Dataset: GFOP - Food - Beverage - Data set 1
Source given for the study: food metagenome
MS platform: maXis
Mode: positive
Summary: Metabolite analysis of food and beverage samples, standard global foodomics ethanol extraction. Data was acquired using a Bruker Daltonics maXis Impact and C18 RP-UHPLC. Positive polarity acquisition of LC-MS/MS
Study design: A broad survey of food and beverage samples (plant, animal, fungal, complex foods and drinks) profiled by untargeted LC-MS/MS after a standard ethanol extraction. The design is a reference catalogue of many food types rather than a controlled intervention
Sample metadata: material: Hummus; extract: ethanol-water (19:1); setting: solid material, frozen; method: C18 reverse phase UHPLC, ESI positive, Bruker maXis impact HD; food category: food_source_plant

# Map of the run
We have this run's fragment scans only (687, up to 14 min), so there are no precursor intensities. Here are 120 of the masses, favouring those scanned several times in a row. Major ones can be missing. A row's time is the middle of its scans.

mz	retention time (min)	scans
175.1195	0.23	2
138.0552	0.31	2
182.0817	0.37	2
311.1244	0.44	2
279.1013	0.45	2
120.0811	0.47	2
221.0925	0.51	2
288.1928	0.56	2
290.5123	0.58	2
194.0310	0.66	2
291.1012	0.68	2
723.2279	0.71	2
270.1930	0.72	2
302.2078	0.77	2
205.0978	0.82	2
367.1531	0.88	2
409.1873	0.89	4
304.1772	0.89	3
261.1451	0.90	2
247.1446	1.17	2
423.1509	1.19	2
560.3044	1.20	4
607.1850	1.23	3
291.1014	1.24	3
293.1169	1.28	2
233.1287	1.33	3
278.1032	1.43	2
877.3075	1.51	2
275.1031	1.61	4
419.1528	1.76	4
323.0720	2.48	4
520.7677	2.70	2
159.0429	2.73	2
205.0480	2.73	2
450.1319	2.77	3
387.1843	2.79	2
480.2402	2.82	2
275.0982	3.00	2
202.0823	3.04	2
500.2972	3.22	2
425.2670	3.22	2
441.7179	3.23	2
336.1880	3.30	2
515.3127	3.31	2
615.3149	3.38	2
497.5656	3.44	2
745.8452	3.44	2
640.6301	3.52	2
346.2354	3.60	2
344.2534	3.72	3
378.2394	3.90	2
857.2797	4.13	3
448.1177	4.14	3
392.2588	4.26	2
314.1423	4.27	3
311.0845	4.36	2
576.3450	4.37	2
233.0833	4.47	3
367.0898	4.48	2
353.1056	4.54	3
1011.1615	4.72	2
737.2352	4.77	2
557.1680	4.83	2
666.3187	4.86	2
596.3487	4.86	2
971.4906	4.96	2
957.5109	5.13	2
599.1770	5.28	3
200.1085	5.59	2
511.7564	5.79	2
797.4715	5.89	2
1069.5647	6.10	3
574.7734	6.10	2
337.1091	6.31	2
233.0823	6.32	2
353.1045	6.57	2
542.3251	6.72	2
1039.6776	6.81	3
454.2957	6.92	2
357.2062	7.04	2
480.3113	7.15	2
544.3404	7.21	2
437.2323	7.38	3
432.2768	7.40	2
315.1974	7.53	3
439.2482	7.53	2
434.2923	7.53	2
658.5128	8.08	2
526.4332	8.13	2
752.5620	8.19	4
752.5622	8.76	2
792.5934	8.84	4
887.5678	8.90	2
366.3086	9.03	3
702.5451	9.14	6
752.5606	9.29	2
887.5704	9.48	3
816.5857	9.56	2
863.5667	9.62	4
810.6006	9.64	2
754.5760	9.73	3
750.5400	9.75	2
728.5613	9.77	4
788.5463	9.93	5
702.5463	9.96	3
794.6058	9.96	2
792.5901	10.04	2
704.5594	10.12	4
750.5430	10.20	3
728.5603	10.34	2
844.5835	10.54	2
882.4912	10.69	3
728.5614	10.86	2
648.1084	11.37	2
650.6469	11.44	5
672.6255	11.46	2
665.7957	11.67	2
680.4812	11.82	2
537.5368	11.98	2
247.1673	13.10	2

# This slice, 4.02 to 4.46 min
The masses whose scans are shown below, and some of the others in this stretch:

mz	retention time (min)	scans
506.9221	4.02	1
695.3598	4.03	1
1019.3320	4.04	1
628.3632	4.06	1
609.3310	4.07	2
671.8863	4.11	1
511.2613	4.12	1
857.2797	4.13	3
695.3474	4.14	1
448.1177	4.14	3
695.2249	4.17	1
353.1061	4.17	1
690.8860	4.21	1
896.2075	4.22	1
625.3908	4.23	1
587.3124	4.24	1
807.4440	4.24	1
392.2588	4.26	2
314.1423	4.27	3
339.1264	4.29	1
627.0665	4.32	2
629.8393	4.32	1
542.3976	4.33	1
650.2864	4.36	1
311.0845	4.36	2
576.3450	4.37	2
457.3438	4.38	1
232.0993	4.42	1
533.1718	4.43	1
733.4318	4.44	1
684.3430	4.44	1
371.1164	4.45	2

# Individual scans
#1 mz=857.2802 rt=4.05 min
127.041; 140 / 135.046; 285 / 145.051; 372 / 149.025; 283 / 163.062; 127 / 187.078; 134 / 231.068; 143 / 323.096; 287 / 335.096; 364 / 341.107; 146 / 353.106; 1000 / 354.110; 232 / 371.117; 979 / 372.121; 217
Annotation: [M+H]+ of C38H48O22; a weak lead is O=C(c1ccc2c(c1)OCO2)C1COC(c2ccc3c(c2)OCO3)C1COC1OC(CO)C(OC2OC(CO)C(OC3OC(CO)C(O)C(O)C3O)C(O)C2O)C(O)C1O or something close to it. (p = 0.52).
Fragment ions:
- 353.106 C13H21O11+
- 341.107 C12H21O11+
- 335.096 C13H19O10+
- 323.096 C12H19O10+
- 149.025 C8H5O3+
- 145.051 C6H9O4+
- 135.046 C8H7O2+
- 127.041 C6H7O3+

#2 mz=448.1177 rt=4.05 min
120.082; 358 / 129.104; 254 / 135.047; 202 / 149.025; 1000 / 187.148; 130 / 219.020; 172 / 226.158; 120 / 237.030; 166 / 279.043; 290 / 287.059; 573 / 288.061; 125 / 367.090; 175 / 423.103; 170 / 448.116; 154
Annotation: Small ions: 129.104 C6H13N2O+. Candidate ion formulas, none certain: C20H22N3O7S+, score 0.25. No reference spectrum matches.

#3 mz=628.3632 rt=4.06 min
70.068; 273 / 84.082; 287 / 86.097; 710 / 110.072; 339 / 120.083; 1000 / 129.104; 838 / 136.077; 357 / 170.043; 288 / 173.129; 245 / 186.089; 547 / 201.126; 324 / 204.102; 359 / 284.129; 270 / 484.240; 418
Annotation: Small ions: 136.077 C8H10NO+, 129.104 C6H13N2O+, 86.097 C5H12N+, 84.082 C5H10N+. Formula: undetermined. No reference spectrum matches.

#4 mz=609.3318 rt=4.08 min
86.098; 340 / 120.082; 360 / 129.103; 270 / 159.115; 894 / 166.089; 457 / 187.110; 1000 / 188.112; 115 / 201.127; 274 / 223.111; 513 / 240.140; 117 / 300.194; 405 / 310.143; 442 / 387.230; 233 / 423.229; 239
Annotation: Small ions: 120.082 C8H10N+. Formula: undetermined. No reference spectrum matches.

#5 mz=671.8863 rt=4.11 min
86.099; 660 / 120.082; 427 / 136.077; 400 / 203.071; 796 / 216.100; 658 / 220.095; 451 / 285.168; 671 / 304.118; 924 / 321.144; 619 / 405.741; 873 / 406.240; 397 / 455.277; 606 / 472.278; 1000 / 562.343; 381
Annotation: Small ions: 120.082 C8H10N+. Formula: undetermined. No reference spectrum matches.

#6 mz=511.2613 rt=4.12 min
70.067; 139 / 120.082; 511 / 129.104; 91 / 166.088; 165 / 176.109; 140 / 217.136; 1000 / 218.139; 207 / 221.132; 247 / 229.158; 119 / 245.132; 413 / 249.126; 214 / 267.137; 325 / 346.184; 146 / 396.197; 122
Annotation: Tentative composition C24H39N4O6S+. (p = 0.56).
Fragment ions:
- 396.197 C19H30N3O4S+
- 229.158 C16H21O+
- 217.136 C10H21N2OS+
- 176.109 C11H14NO+
- 120.082 C8H10N+

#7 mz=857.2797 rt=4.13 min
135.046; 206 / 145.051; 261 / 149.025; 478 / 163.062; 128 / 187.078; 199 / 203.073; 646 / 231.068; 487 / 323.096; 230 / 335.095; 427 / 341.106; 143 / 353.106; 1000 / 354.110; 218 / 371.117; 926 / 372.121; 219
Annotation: [M+H]+ of C38H48O22; a weak lead is O=C(c1ccc2c(c1)OCO2)C1COC(c2ccc3c(c2)OCO3)C1COC1OC(CO)C(OC2OC(CO)C(OC3OC(CO)C(O)C(O)C3O)C(O)C2O)C(O)C1O or something close to it. (p = 0.52).
Fragment ions:
- 335.095 C13H19O10+
- 323.096 C12H19O10+
- 231.068 C13H11O4+
- 163.062 C6H11O5+
- 149.025 C8H5O3+
- 145.051 C6H9O4+
- 135.046 C8H7O2+

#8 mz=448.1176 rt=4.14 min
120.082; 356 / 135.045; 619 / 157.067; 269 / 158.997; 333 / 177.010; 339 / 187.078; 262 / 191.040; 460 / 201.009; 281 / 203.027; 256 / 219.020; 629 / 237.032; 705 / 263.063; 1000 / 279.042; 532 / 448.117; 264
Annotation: Probably not a sample metabolite as such: calcium adduct ion, CaC16H26NO11+. (p = 0.52)

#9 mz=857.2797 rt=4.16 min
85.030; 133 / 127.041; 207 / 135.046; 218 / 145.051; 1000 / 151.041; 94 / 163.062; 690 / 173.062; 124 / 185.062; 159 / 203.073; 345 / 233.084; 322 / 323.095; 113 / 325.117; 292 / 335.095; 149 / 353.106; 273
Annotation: [M+H]+ of C38H48O22; a weak lead is OCC1OC(OCC2OC(Oc3cc4c(cc3C3OCC5C(c6ccc7c(c6)OCO7)OCC35)OCO4)C(OC3OC(CO)C(O)C(O)C3O)C(O)C2O)C(O)C(O)C1O or something close to it. (p = 0.52).
Fragment ions:
- 335.095 C13H19O10+
- 325.117 C12H21O10+
- 323.095 C19H15O5+
- 185.062 C12H9O2+
- 145.051 C6H9O4+
- 135.046 C8H7O2+
- 127.041 C6H7O3+
- 85.030 C4H5O2+
Chance of each structure for C38H48O22 [M+H]+:
- OCC1OC(OCC2OC(Oc3cc4c(cc3C3OCC5C(c6ccc7c(c6)OCO7)OCC35)OCO4)C(OC3OC(CO)C(O)C(O)C3O)C(O)C2O)C(O)C(O)C1O, p=0.26
- OCC1OC(OCC2OC(Oc3cc4c(cc3C3OCC5C(c6ccc7c(c6)OCO7)OCC35)OCO4)C(O)C(OC3OC(CO)C(O)C(O)C3O)C2O)C(O)C(O)C1O, p=0.07
- OCC1OC(OCC2OC(OCC3OC(Oc4cc5c(cc4C4OCC6C(c7ccc8c(c7)OCO8)OCC46)OCO5)C(O)C(O)C3O)C(O)C(O)C2O)C(O)C(O)C1O, p=0.05
- OCC1OC(OCC2OC(Oc3cc(C4OCC5C(c6ccc7c(c6)OCO7)OCC45)cc4c3OCO4)C(OC3OC(CO)C(O)C(O)C3O)C(O)C2O)C(O)C(O)C1O, p=0.05
- not listed, p=0.57

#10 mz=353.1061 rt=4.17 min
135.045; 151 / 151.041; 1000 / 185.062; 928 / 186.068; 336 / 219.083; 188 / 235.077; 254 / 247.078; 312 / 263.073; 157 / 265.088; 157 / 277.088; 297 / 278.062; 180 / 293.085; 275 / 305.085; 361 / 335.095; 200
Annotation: Ion formula C20H17O6+; adduct and structure open. (p = 1.00).
Fragment ions:
- 335.095 C20H15O5+
- 277.088 C18H13O3+
- 265.088 C17H13O3+
- 263.073 C17H11O3+
- 247.078 C17H11O2+
- 235.077 C16H11O2+
- 219.083 C16H11O+
- 185.062 C12H9O2+
- 151.041 C8H7O3+
- 135.045 C8H7O2+

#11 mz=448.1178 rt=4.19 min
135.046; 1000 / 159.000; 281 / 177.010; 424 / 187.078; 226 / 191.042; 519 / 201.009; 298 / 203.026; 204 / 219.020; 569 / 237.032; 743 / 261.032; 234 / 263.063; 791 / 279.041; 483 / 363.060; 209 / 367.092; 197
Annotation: Probably not a sample metabolite as such: calcium adduct ion, CaC16H26NO11+. (p = 0.52)

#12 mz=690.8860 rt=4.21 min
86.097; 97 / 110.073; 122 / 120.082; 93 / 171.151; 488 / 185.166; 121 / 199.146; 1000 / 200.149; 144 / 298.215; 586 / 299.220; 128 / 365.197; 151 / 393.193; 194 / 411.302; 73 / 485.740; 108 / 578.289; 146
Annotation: Small ions: 171.151 C9H19N2O+, 120.082 C8H10N+, 86.097 C5H12N+. Formula: undetermined. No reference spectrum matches.

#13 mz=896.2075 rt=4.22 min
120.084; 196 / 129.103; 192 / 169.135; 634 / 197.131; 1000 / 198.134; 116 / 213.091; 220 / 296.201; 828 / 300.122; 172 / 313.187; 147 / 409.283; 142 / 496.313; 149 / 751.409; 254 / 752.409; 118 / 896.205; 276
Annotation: Small ions: 169.135 C9H17N2O+. Formula: undetermined. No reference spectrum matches.

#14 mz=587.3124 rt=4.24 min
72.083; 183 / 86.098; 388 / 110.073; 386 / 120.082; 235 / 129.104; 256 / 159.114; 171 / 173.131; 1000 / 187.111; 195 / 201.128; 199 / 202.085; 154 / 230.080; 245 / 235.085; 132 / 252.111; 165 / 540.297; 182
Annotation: Small ions: 129.104 C6H13N2O+, 120.082 C8H10N+, 86.098 C5H12N+. Formula: undetermined. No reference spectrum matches.

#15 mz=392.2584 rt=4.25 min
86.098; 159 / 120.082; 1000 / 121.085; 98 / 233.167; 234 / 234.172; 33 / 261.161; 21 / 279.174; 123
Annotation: [M+H]+ of C21H33N3O4; a weak lead is Phe-Ile-Leu, CCC(C)C(NC(=O)C(N)Cc1ccccc1)C(=O)NC(CC(C)C)C(=O)O or something close to it. (p = 0.52).
Fragment ions:
- 279.174 C20H23O+
- 233.167 C14H21N2O+
- 120.082 C8H10N+
- 86.098 C5H12N+

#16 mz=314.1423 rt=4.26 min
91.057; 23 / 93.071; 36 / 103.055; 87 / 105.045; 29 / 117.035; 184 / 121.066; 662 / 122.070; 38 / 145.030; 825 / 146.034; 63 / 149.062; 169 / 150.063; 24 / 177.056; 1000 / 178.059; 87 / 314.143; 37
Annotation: Tentative composition C18H20NO4+. This scan alone may not settle the call. (p = 0.58).
Fragment ions:
- 177.056 C10H9O3+
- 149.062 C9H9O2+
- 145.030 C9H5O2+
- 121.066 C8H9O+
- 117.035 C8H5O+
- 103.055 C8H7+

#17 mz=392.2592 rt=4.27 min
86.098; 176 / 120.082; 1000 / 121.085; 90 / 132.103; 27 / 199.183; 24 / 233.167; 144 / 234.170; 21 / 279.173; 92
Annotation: [M+H]+ of C21H33N3O4; a weak lead is Phe-Leu-Ile, CCC(C)C(NC(=O)C(CC(C)C)NC(=O)C(N)Cc1ccccc1)C(=O)O or something close to it. (p = 0.52).
Fragment ions:
- 233.167 C14H21N2O+
- 120.082 C8H10N+
- 86.098 C5H12N+

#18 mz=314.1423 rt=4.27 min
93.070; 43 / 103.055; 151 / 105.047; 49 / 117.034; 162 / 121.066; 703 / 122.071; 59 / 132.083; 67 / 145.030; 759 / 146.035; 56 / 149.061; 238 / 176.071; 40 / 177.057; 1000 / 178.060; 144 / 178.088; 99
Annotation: Tentative composition C18H20NO4+. This scan alone may not settle the call. (p = 0.63).
Fragment ions:
- 178.088 C10H12NO2+
- 176.071 C10H10NO2+
- 149.061 C9H9O2+
- 121.066 C8H9O+
- 117.034 C8H5O+
- 103.055 C8H7+
- 93.070 C7H9+

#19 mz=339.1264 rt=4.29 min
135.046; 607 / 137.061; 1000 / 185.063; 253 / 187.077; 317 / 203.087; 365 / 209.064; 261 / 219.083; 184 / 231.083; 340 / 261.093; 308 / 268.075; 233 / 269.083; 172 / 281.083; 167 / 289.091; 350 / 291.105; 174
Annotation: Ion formula C20H19O5+; adduct and structure open. (p = 1.00).
Fragment ions:
- 281.083 C17H13O4+
- 269.083 C16H13O4+
- 261.093 C18H13O2+
- 203.087 C16H11+
- 187.077 C12H11O2+
- 137.061 C8H9O2+
- 135.046 C8H7O2+

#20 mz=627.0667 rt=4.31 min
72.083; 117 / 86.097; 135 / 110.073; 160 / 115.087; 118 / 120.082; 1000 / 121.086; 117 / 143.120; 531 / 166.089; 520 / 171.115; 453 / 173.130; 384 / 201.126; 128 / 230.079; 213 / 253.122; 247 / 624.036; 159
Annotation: Small ions: 143.120 C7H15N2O+, 120.082 C8H10N+, 115.087 C5H11N2O+, 86.097 C5H12N+. Formula: undetermined. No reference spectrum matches.

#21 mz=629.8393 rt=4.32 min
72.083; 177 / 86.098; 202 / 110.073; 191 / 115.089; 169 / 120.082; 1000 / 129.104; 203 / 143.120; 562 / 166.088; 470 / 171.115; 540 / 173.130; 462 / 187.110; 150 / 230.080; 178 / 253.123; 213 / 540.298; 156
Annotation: Small ions: 129.104 C6H13N2O+, 120.082 C8H10N+, 86.098 C5H12N+. Formula: undetermined. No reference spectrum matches.

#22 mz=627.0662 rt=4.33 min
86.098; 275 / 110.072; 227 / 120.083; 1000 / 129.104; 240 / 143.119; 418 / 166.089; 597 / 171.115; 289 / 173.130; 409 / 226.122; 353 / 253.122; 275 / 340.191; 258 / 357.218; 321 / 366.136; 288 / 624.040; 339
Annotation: Formula: undetermined. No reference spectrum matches.

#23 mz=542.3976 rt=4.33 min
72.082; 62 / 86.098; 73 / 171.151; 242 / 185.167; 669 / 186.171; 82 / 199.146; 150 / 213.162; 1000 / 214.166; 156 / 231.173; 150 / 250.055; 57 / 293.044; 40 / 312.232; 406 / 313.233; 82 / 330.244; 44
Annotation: Ion C27H52N5O6+, likely [M+H]+ of C27H51N5O6; structure open. (p = 0.95).
Fragment ions:
- 312.232 C16H30N3O3+
- 213.162 C16H21+
- 199.146 C10H19N2O2+
- 86.098 C5H12N+
- 72.082 C4H10N+

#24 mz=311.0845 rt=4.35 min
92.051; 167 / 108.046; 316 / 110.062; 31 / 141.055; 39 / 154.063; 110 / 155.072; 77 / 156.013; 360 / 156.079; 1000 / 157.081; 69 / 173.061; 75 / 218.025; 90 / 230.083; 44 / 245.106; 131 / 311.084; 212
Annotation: Likely Sulfadimethoxine, COc1cc(NS(=O)(=O)c2ccc(N)cc2)nc(OC)n1 (C12H14N4O4S, [M+H]+). (p = 0.79).
Fragment ions:
- 311.084 C12H15N4O4S+ (precursor)
- 245.106 C12H13N4O2+
- 218.025 C6H8N3O4S+ from *S(=O)(=O)Nc1cc(OC)nc(OC)n1
- 156.013 C6H6NO2S+ from *S(=O)(=O)c1ccc(N)cc1
- 155.072 C8H11O3+
- 108.046 C6H6NO+
- 92.051 C6H6N+ from *c1ccc(N)cc1
Chance of each structure for C12H14N4O4S [M+H]+:
- Sulfadimethoxine, COc1cc(NS(=O)(=O)c2ccc(N)cc2)nc(OC)n1, p=0.79
- sulphamoprine, COc1cc(OC)nc(NS(=O)(=O)c2ccc(N)cc2)n1, p=0.09
- Sulfadoxine, COc1ncnc(NS(=O)(=O)c2ccc(N)cc2)c1OC, p=0.05
- not listed, p=0.07

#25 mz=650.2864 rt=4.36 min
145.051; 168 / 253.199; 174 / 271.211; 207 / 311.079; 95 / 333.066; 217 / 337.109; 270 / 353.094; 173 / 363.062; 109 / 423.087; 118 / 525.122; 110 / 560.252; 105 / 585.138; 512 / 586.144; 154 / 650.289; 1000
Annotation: Formula: undetermined. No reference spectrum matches.

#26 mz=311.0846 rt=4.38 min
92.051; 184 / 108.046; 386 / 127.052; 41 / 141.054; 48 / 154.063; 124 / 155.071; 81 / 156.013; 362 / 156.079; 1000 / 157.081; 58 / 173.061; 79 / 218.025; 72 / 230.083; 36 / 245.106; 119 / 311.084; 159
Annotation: Likely Sulfadimethoxine, COc1cc(NS(=O)(=O)c2ccc(N)cc2)nc(OC)n1 (C12H14N4O4S, [M+H]+). (p = 0.79). Likely class: Benzene and substituted derivatives.
Fragment ions:
- 311.084 C12H15N4O4S+ (precursor)
- 218.025 C6H8N3O4S+ from *S(=O)(=O)Nc1cc(OC)nc(OC)n1
- 155.071 C8H11O3+
- 127.052 C5H7N2O2+
- 108.046 C6H6NO+
- 92.051 C6H6N+ from *c1ccc(N)cc1
Chance of each structure for C12H14N4O4S [M+H]+:
- Sulfadimethoxine, COc1cc(NS(=O)(=O)c2ccc(N)cc2)nc(OC)n1, p=0.79
- sulphamoprine, COc1cc(OC)nc(NS(=O)(=O)c2ccc(N)cc2)n1, p=0.09
- Sulfadoxine, COc1ncnc(NS(=O)(=O)c2ccc(N)cc2)c1OC, p=0.05
- not listed, p=0.07

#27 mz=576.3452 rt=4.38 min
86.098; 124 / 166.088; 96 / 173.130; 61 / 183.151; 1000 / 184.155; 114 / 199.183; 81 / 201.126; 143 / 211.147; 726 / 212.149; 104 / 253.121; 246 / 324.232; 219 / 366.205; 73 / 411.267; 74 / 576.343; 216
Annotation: Small ions: 86.098 C5H12N+. Formula: undetermined. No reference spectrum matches.

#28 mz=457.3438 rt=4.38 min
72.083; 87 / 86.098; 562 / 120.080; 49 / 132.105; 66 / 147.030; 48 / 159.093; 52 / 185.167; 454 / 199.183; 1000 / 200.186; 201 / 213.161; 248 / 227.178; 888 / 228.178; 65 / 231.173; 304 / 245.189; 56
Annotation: Ion formula C23H45N4O5+; adduct and structure open. (p = 1.00).
Fragment ions:
- 213.161 C11H21N2O2+
- 185.167 C10H21N2O+
- 159.093 C10H11N2+
- 120.080 C8H10N+

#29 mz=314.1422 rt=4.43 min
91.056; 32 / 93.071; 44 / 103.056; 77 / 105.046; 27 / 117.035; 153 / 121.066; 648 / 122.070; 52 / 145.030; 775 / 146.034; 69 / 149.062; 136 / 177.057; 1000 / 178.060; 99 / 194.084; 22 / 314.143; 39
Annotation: Tentative composition C18H20NO4+. This scan alone may not settle the call. (p = 0.86).
Fragment ions:
- 314.143 C18H20NO4+ (precursor)
- 177.057 C10H9O3+
- 145.030 C9H5O2+
- 121.066 C8H9O+
- 117.035 C8H5O+
- 103.056 C8H7+
- 93.071 C7H9+

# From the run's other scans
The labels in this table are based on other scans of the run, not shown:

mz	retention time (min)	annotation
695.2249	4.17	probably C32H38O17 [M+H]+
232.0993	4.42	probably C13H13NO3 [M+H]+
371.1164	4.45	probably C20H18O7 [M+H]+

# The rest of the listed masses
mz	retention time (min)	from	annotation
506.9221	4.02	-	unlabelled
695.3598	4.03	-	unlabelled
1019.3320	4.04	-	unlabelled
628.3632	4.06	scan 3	unlabelled
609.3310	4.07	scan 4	unlabelled
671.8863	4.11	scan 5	unlabelled
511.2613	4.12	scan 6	tentatively C24H39N4O6S+
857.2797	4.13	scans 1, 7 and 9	tentatively O=C(c1ccc2c(c1)OCO2)C1COC(c2ccc3c(c2)OCO3)C1COC1OC(CO)C(OC2OC(CO)C(OC3OC(CO)C(O)C(O)C3O)C(O)C2O)C(O)C1O or an isomer, C38H48O22 [M+H]+
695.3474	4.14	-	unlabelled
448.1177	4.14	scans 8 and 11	probably a calcium adduct ion
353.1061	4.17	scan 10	C20H17O6+
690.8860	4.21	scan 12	unlabelled
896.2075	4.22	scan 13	unlabelled
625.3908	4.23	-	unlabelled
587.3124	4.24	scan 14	unlabelled
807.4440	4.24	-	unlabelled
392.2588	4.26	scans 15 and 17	tentatively Phe-Ile-Leu or an isomer, C21H33N3O4 [M+H]+
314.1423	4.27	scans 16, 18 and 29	tentatively C18H20NO4+
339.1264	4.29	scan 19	C20H19O5+
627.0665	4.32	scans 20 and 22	unlabelled
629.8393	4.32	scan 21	unlabelled
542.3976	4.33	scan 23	probably C27H51N5O6 [M+H]+
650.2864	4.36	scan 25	unlabelled
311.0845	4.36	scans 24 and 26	likely Sulfadimethoxine, C12H14N4O4S [M+H]+, often an added standard
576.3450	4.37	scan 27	unlabelled
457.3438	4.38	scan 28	C23H45N4O5+
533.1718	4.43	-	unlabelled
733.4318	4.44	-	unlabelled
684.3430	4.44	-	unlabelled